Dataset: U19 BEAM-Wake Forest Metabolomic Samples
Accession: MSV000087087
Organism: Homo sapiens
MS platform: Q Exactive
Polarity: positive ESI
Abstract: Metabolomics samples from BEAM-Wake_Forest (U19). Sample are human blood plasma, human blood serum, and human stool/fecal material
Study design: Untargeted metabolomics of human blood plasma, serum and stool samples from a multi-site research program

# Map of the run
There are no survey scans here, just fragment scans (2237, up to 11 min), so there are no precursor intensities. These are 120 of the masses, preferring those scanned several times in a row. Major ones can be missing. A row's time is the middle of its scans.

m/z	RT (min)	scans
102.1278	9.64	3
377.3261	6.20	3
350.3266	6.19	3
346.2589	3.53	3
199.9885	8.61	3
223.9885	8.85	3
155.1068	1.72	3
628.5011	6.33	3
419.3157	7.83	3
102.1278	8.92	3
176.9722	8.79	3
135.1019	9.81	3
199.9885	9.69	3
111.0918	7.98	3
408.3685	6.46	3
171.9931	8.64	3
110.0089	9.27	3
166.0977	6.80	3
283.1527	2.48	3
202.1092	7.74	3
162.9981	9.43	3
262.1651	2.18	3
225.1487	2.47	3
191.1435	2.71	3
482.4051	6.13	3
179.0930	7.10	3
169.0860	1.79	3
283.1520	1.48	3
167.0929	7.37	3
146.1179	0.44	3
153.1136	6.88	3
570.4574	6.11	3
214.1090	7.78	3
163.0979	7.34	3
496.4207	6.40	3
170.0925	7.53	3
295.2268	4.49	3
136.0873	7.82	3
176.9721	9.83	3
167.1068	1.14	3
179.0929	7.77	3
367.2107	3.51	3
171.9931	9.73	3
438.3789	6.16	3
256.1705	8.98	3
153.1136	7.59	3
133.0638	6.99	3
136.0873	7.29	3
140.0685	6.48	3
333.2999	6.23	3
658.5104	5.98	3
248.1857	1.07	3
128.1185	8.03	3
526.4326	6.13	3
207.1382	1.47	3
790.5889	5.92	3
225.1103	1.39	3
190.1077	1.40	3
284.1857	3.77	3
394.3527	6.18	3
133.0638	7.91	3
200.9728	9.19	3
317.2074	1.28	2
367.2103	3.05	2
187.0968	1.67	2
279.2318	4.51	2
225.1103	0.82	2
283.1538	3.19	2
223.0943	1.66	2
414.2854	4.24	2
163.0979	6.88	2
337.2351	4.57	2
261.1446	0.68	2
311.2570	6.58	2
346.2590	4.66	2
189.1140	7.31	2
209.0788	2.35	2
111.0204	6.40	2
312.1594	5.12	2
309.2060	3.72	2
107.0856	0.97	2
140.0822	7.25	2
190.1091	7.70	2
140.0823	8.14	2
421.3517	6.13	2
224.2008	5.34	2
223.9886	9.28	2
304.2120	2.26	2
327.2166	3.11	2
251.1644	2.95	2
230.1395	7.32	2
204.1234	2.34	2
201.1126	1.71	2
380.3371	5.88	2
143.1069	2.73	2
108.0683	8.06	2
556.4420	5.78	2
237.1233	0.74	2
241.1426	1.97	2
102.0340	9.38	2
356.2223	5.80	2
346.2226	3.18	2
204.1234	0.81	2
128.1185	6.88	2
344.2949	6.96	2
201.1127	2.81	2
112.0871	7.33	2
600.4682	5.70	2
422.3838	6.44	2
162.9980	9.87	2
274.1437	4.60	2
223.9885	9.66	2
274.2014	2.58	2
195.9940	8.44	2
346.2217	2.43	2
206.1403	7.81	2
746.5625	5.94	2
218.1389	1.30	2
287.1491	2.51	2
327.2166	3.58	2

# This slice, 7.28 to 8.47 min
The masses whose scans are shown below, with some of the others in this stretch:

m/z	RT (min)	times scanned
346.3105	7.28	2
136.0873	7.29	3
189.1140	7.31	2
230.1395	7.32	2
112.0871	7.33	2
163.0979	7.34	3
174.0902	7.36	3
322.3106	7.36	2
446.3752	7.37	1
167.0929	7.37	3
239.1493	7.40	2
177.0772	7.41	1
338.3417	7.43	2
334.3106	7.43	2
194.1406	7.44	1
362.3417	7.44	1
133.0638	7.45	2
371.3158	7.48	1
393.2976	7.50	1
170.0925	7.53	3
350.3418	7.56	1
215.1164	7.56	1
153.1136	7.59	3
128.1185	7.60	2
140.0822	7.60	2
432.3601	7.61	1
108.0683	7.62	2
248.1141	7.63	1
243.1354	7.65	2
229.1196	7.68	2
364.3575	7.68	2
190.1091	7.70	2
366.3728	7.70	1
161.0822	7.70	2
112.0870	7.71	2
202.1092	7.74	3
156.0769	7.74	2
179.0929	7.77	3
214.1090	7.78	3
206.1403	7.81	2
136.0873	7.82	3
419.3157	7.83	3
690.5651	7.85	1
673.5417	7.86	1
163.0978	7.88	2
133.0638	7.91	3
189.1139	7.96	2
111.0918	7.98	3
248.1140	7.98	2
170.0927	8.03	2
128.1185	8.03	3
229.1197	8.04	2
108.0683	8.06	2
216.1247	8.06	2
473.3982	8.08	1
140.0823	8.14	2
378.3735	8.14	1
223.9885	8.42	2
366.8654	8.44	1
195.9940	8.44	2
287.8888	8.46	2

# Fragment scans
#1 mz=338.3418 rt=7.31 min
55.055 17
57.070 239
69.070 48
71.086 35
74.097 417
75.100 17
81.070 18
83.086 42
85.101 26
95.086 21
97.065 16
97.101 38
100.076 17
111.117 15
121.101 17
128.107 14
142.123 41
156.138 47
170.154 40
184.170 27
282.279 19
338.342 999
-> Likely formula C22H43NO ([M+H]+, ion C22H44NO+).
Fragment ions: 55.055 C4H7+; 57.070 C4H9+; 69.070 C5H9+; 71.086 C5H11+; 74.097 C4H12N+; 81.070 C6H9+; 83.086 C6H11+; 85.101 C6H13+; 95.086 C7H11+; 97.101 C7H13+; 121.101 C9H13+; 142.123 C8H16NO+; 156.138 C9H18NO+; 170.154 C10H20NO+; 184.170 C11H22NO+; 282.279 C18H36NO+ (loss of C4H8); 338.342 precursor

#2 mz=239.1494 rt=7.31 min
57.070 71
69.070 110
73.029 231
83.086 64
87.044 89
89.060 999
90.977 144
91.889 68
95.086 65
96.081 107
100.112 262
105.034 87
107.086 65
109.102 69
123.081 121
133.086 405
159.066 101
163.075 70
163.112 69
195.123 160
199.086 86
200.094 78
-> Ion formula probably C10H23O6+.
Fragment ions: 57.070 C4H9+; 69.070 C5H9+; 73.029 C3H5O2+; 83.086 C6H11+; 87.044 C4H7O2+; 89.060 C4H9O2+; 95.086 C7H11+; 105.034 C7H5O+; 107.086 C8H11+; 109.102 C8H13+; 123.081 C8H11O+; 133.086 C6H13O3+; 159.066 C7H11O4+; 195.123 C8H19O5+ (loss of C2H4O)
Possible structures for C10H22O6 [M+H]+ (probability): pentaethylene glycol, OCCOCCOCCOCCOCCO: 22%; not listed: 78%

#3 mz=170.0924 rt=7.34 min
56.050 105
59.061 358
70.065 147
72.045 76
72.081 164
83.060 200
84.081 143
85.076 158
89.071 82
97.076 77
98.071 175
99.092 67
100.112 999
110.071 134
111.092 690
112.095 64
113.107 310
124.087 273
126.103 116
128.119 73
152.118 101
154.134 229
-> Likely formula C7H11N3O2 ([M+H]+, ion C7H12N3O2+).
Fragment ions: 56.050 C3H6N+; 59.061 C2H7N2+; 70.065 C4H8N+; 72.045 C3H6NO+ (loss of C4H6N2O); 72.081 C4H10N+ (loss of C3H2N2O2); 83.060 C4H7N2+ (loss of C3H5NO2); 84.081 C5H10N+ (loss of C2H2N2O2); 85.076 C4H9N2+ (loss of C3H3NO2); 89.071 C3H9N2O+ (loss of C4H3NO); 97.076 C5H9N2+ (loss of C2H3NO2); 98.071 C4H8N3+ (loss of C3H4O2); 99.092 C5H11N2+ (loss of C2HNO2); 110.071 C5H8N3+ (loss of C2H4O2); 111.092 C6H11N2+ (loss of CHNO2); 124.087 C6H10N3+ (loss of CH2O2); 126.103 C6H12N3+ (loss of CO2)
Possible structures (probability): 1-Methyl-L-histidine, Cn1cnc(CC(N)C(=O)O)c1 as [M+H]+: 6%; 3-methylhistidine, C[n+]1c[nH]cc1CC(N)C(=O)O as [M+H]+: 6%; 2-(1H-imidazol-5-ylmethylamino)propanoic acid, CC(NCc1cnc[nH]1)C(=O)O as [M+H]+: 4%; not listed: 84%

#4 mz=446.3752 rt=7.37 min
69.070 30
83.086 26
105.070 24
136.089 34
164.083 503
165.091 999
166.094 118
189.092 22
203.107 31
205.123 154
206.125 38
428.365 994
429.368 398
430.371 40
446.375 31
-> Neutral losses: H2O to 428.365. Fragments with one fitting formula: 165.091 C10H13O2+. Ranked ion formulas (unconfirmed): C26H53ClNO2+ 0.13.

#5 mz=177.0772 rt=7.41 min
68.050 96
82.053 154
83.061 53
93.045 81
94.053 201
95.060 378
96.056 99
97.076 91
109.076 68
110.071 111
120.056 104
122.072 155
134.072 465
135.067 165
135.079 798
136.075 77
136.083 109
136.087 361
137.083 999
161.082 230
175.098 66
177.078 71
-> Ion formula probably C8H9N4O+.
Fragment ions: 68.050 C4H6N+; 83.061 C4H7N2+ (loss of C4H2N2O); 93.045 C5H5N2+ (loss of C3H4N2O); 94.053 C5H6N2+•; 95.060 C5H7N2+ (loss of C3H2N2O); 96.056 C4H6N3+ (loss of C4H3NO); 109.076 C6H9N2+ (loss of C2N2O); 110.071 C5H8N3+ (loss of C3HNO); 120.056 C6H6N3+ (loss of C2H3NO); 122.072 C6H8N3+ (loss of C2HNO); 134.072 C7H8N3+ (loss of HNCO); 135.067 C6H7N4+ (loss of C2H2O); 135.079 C7H9N3+•; 177.078 precursor

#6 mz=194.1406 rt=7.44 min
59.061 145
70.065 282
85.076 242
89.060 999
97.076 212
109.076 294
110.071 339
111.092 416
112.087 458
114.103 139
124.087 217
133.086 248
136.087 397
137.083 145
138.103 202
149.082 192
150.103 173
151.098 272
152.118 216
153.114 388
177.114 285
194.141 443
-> Ion formula C9H16N5+; adduct and structure open. A better scan would help confirm this.
Fragment ions: 59.061 C2H7N2+; 70.065 C4H8N+; 85.076 C4H9N2+; 97.076 C5H9N2+ (loss of C4H7N3); 109.076 C6H9N2+ (loss of C3H7N3); 110.071 C5H8N3+ (loss of C4H8N2); 111.092 C6H11N2+ (loss of C3H5N3); 112.087 C5H10N3+ (loss of C4H6N2); 114.103 C5H12N3+ (loss of C4H4N2); 124.087 C6H10N3+ (loss of C3H6N2); 136.087 C7H10N3+ (loss of C2H6N2); 137.083 C6H9N4+ (loss of C3H7N); 138.103 C7H12N3+ (loss of C2H4N2); 149.082 C7H9N4+ (loss of C2H7N); 150.103 C8H12N3+ (loss of CH4N2); 151.098 C7H11N4+ (loss of C2H5N); 152.118 C8H14N3+ (loss of CH2N2); 153.114 C7H13N4+ (loss of C2H3N); 194.141 precursor

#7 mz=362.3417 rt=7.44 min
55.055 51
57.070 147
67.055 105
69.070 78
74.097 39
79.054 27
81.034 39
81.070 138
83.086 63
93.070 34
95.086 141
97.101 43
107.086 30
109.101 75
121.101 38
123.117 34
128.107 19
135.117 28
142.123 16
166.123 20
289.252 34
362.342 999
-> Likely formula C24H43NO ([M+H]+, ion C24H44NO+).
Fragment ions: 55.055 C4H7+; 57.070 C4H9+; 67.055 C5H7+; 69.070 C5H9+; 74.097 C4H12N+; 79.054 C6H7+; 81.034 C5H5O+; 81.070 C6H9+; 83.086 C6H11+; 93.070 C7H9+; 95.086 C7H11+; 97.101 C7H13+; 107.086 C8H11+; 109.101 C8H13+; 121.101 C9H13+; 123.117 C9H15+; 128.107 C7H14NO+; 135.117 C10H15+; 142.123 C8H16NO+; 166.123 C10H16NO+; 289.252 C20H33O+ (loss of C4H11N); 362.342 precursor

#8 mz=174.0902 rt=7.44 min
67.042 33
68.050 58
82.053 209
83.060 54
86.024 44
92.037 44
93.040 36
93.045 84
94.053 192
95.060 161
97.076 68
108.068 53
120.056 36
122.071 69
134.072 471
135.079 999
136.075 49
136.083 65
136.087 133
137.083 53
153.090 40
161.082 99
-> Fragments with one fitting formula: 161.082 C8H9N4+, 134.072 C7H8N3+, 97.076 C5H9N2+, 68.050 C4H6N+.

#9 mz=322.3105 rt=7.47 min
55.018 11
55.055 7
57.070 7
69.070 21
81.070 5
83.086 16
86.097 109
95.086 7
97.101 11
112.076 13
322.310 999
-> A weak lead: FA 16:1 amide of piperidine, C21H39NO, [M+H]+.
Fragment ions: 55.018 C3H3O+; 55.055 C4H7+; 57.070 C4H9+; 69.070 C5H9+; 81.070 C6H9+; 83.086 C6H11+; 86.097 C5H12N+; 95.086 C7H11+; 97.101 C7H13+; 112.076 C6H10NO+; 322.310 precursor

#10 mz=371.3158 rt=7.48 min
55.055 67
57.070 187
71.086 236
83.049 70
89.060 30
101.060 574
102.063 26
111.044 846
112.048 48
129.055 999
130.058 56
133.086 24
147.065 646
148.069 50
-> C22H42O4, seen as [M+H]+. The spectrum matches Di(2-ethylhexyl) adipate, CCC(CCCC)COC(=O)CCCCC(=O)OCC(CC)CCCC (MSI level 2).
Fragment ions: 55.055 C4H7+; 57.070 C4H9+; 71.086 C5H11+; 83.049 C5H7O+; 101.060 C5H9O2+; 111.044 C6H7O2+; 129.055 C6H9O3+; 147.065 C6H11O4+

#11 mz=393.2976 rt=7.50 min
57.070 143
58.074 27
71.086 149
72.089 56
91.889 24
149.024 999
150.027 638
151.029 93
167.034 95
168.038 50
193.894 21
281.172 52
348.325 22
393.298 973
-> Comes out with scan 10, and the two masses fit one molecule, C22H42O4, as [M+H]+ there and [M+Na]+ here. So this ion is probably C22H42NaO4+.

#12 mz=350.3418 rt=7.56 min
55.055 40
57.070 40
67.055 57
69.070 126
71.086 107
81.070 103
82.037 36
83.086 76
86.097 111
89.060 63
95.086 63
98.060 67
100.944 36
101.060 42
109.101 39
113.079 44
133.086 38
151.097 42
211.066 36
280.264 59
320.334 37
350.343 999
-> Likely formula C23H43NO ([M+H]+, ion C23H44NO+).
Fragment ions: 55.055 C4H7+; 57.070 C4H9+; 67.055 C5H7+; 69.070 C5H9+; 71.086 C5H11+; 81.070 C6H9+; 83.086 C6H11+; 86.097 C5H12N+; 95.086 C7H11+; 98.060 C5H8NO+; 109.101 C8H13+; 280.264 C18H34NO+ (loss of C5H10); 350.343 precursor
Possible structures for C23H43NO [M+H]+ (probability): N-cyclopentyloctadec-9-enamide, CCCCCCCCC=CCCCCCCCC(=O)NC1CCCC1: 10%; not listed: 90%

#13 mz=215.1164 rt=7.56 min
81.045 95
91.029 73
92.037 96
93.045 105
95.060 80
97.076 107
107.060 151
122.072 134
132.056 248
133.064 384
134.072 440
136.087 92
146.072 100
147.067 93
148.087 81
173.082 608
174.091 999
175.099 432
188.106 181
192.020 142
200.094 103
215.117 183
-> Neutral losses: HCN to 188.106. Fragments with one fitting formula: 173.082 C9H9N4+, 148.087 C8H10N3+, 147.067 C7H7N4+, 146.072 C8H8N3+, 136.087 C7H10N3+, 107.060 C6H7N2+, 97.076 C5H9N2+, 95.060 C5H7N2+, 93.045 C5H5N2+, 91.029 C5H3N2+, 81.045 C4H5N2+.

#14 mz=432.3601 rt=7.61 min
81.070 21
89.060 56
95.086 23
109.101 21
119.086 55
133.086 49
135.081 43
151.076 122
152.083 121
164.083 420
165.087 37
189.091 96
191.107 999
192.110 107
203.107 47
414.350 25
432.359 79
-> Fragments with one fitting formula: 151.076 C9H11O2+, 119.086 C9H11+, 89.060 C4H9O2+. Ranked ion formulas (unconfirmed): C24H51NO3P+ 0.19.

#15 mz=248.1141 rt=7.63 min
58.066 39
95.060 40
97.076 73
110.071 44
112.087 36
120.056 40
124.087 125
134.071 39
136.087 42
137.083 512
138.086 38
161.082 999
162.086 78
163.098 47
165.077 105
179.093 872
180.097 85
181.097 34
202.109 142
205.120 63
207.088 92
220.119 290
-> Ion formula probably C11H14N5O2+.
Fragment ions: 95.060 C5H7N2+; 97.076 C5H9N2+; 110.071 C5H8N3+; 124.087 C6H10N3+; 136.087 C7H10N3+; 137.083 C6H9N4+; 161.082 C8H9N4+ (loss of C3H5NO2); 163.098 C8H11N4+ (loss of C3H3NO2); 165.077 C7H9N4O+ (loss of C4H5NO); 179.093 C8H11N4O+ (loss of C3H3NO); 202.109 C10H12N5+ (loss of CH2O2); 207.088 C9H11N4O2+ (loss of C2H3N); 220.119 C10H14N5O+ (loss of CO)

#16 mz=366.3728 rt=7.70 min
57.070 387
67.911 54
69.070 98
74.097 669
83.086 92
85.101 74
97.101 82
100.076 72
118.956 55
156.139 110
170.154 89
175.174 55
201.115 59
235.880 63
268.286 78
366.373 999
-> Likely formula C24H47NO ([M+H]+, ion C24H48NO+).
Fragment ions: 57.070 C4H9+; 69.070 C5H9+; 74.097 C4H12N+; 83.086 C6H11+; 85.101 C6H13+; 97.101 C7H13+; 100.076 C5H10NO+; 156.139 C9H18NO+; 170.154 C10H20NO+; 366.373 precursor
Possible structures for C24H47NO [M+H]+ (probability): CCCCCCCCC=CCCCCCCCCCC(=O)NCCCC (in silico): 12%; not listed: 88%

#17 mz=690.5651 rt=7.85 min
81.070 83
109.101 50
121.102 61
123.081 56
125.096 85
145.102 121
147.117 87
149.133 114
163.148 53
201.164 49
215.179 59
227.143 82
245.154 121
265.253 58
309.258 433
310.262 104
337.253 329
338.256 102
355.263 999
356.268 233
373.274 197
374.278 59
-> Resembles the [M+NH4]+ spectrum of *OC1CCC2(C)C(CCC3C2CC(=O)C2(C)C(C(C)CCC(=O)O)CCC32)C1 with * = one 18:1 acyl chain (m/z 672.5562); the precursor differs by +H2O. Ion formula C42H76NO6+. The scaffold is a hypothesis.
Fragment ions: 81.070 C6H9+; 109.101 C8H13+; 121.102 C9H13+; 123.081 C8H11O+; 125.096 C8H13O+; 145.102 C11H13+; 147.117 C11H15+; 149.133 C11H17+; 163.148 C12H19+; 201.164 C15H21+; 215.179 C16H23+; 227.143 C16H19O+; 245.154 C16H21O2+; 309.258 C23H33+; 337.253 C24H33O+; 355.263 C24H35O2+; 373.274 C24H37O3+

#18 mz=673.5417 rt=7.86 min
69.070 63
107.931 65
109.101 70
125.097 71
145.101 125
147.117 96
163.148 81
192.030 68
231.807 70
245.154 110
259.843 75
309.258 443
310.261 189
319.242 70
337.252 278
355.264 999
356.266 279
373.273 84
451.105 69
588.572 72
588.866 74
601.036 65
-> Likely formula C42H72O6 ([M+H]+, ion C42H73O6+).
Fragment ions: 69.070 C5H9+; 109.101 C8H13+; 125.097 C8H13O+; 145.101 C11H13+; 147.117 C11H15+; 163.148 C12H19+; 245.154 C16H21O2+; 309.258 C23H33+; 319.242 C24H31+; 337.252 C24H33O+; 355.264 C24H35O2+; 373.273 C24H37O3+
Possible structures for C42H72O6 [M+H]+ (probability): CCCCCCC(O)CCCCCCCCCCC(=O)OC1CCC2(C)C(CCC3C2CC(=O)C2(C)C(C(C)CCC(=O)O)CCC32)C1 (in silico): 9%; CCCCCCCCC=CCCCCCCCC(=O)OC1CCC2(C)C(C1)CC(O)C1C2CC(O)C2(C)C(C(C)CCC(=O)O)CCC12: 7%; not listed: 84%

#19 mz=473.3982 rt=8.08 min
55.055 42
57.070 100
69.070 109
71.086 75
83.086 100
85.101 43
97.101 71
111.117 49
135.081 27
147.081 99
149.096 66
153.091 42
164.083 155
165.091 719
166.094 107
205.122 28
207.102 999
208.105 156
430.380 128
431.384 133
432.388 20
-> Putatively alpha-TOCHOPHERYL ACETATE (C31H52O3, [M+H]+): CC(=O)Oc1c(C)c(C)c2c(c1C)CCC(C)(CCCC(C)CCCC(C)CCCC(C)C)O2 Chain, branch and double-bond positions are not determined.
Fragment ions: 55.055 C4H7+; 57.070 C4H9+; 69.070 C5H9+; 71.086 C5H11+; 83.086 C6H11+; 85.101 C6H13+; 97.101 C7H13+; 111.117 C8H15+; 135.081 C9H11O+; 147.081 C10H11O+; 149.096 C10H13O+; 153.091 C9H13O2+; 165.091 C10H13O2+; 207.102 C12H15O3+

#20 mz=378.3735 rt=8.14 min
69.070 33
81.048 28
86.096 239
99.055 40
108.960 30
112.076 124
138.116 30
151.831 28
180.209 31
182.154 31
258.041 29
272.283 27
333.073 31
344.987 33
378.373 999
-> Ranked ion formulas (unconfirmed): C25H48NO+ 0.71. The first would be C25H47NO as [M+H]+. If C25H48NO+: fragment formulas: 182.154 C11H20NO+, 112.076 C6H10NO+, 86.096 C5H12N+, 69.070 C5H9+.

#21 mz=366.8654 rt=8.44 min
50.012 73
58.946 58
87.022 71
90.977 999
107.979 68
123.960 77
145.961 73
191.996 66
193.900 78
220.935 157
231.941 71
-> Likely inorganic or metal-containing ion.

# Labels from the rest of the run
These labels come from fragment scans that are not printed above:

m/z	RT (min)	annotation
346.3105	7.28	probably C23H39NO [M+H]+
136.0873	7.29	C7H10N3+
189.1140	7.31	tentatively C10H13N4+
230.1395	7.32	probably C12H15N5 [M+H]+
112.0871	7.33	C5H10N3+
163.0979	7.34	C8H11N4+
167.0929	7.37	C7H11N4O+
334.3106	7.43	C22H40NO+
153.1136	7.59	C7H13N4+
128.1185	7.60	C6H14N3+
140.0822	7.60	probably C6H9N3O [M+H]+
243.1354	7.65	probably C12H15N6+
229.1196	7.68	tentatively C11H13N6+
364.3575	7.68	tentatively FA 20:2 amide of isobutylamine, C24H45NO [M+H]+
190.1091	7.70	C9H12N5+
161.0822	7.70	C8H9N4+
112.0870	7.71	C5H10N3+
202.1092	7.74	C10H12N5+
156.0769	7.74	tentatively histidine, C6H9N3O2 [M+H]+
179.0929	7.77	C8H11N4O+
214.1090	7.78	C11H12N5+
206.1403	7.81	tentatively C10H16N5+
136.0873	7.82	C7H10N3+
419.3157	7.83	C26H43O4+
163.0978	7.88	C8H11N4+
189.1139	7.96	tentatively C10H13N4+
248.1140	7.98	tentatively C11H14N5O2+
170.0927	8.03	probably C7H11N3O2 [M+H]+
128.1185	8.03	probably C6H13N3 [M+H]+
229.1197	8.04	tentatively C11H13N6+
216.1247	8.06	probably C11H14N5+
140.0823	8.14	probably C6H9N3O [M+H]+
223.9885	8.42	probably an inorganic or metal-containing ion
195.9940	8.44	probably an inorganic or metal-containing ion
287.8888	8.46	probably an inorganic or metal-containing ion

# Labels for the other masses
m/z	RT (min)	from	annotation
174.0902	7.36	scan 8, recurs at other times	unlabelled (perhaps background, or a peak's tail)
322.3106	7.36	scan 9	tentatively FA 16:1 amide of piperidine, C21H39NO [M+H]+
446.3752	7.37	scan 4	unlabelled
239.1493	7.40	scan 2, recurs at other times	tentatively C10H23O6+ (perhaps background, or a peak's tail)
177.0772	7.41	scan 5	tentatively C8H9N4O+
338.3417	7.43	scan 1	probably C22H43NO [M+H]+
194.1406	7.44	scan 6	probably C9H16N5+
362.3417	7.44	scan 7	probably C24H43NO [M+H]+
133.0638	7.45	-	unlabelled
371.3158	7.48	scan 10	putatively Di(2-ethylhexyl) adipate, C22H42O4 [M+H]+, usually a lab contaminant
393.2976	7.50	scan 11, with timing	probably [M+Na]+ of the molecule that gives 371.3158 (putatively Di(2-ethylhexyl) adipate), usually a lab contaminant
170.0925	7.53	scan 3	probably C7H11N3O2 [M+H]+
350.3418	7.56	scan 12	probably C23H43NO [M+H]+
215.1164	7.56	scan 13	unlabelled
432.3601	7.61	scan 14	unlabelled
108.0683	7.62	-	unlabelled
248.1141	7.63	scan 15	tentatively C11H14N5O2+
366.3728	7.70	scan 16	probably C24H47NO [M+H]+
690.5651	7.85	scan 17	C42H76NO6+
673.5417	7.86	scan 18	probably C42H72O6 [M+H]+
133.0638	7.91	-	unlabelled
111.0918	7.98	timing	probably [M+H-NH3]+ of the molecule that gives 128.1185 (C6H13N3)
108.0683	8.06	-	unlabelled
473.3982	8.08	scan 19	putatively alpha-TOCHOPHERYL ACETATE or an isomer, C31H52O3 [M+H]+
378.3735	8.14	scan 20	unlabelled
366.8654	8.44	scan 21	probably an inorganic or metal-containing ion

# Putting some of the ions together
- At 7.48 min, 2 masses probably come from one molecule, putatively Di(2-ethylhexyl) adipate (C22H42O4), usually a lab contaminant: 371.3158 [M+H]+ and 393.2976 [M+Na]+.
- At 8.03 min, 2 masses probably come from one molecule, C6H13N3: 128.1185 [M+H]+ and 111.0918 [M+H-NH3]+.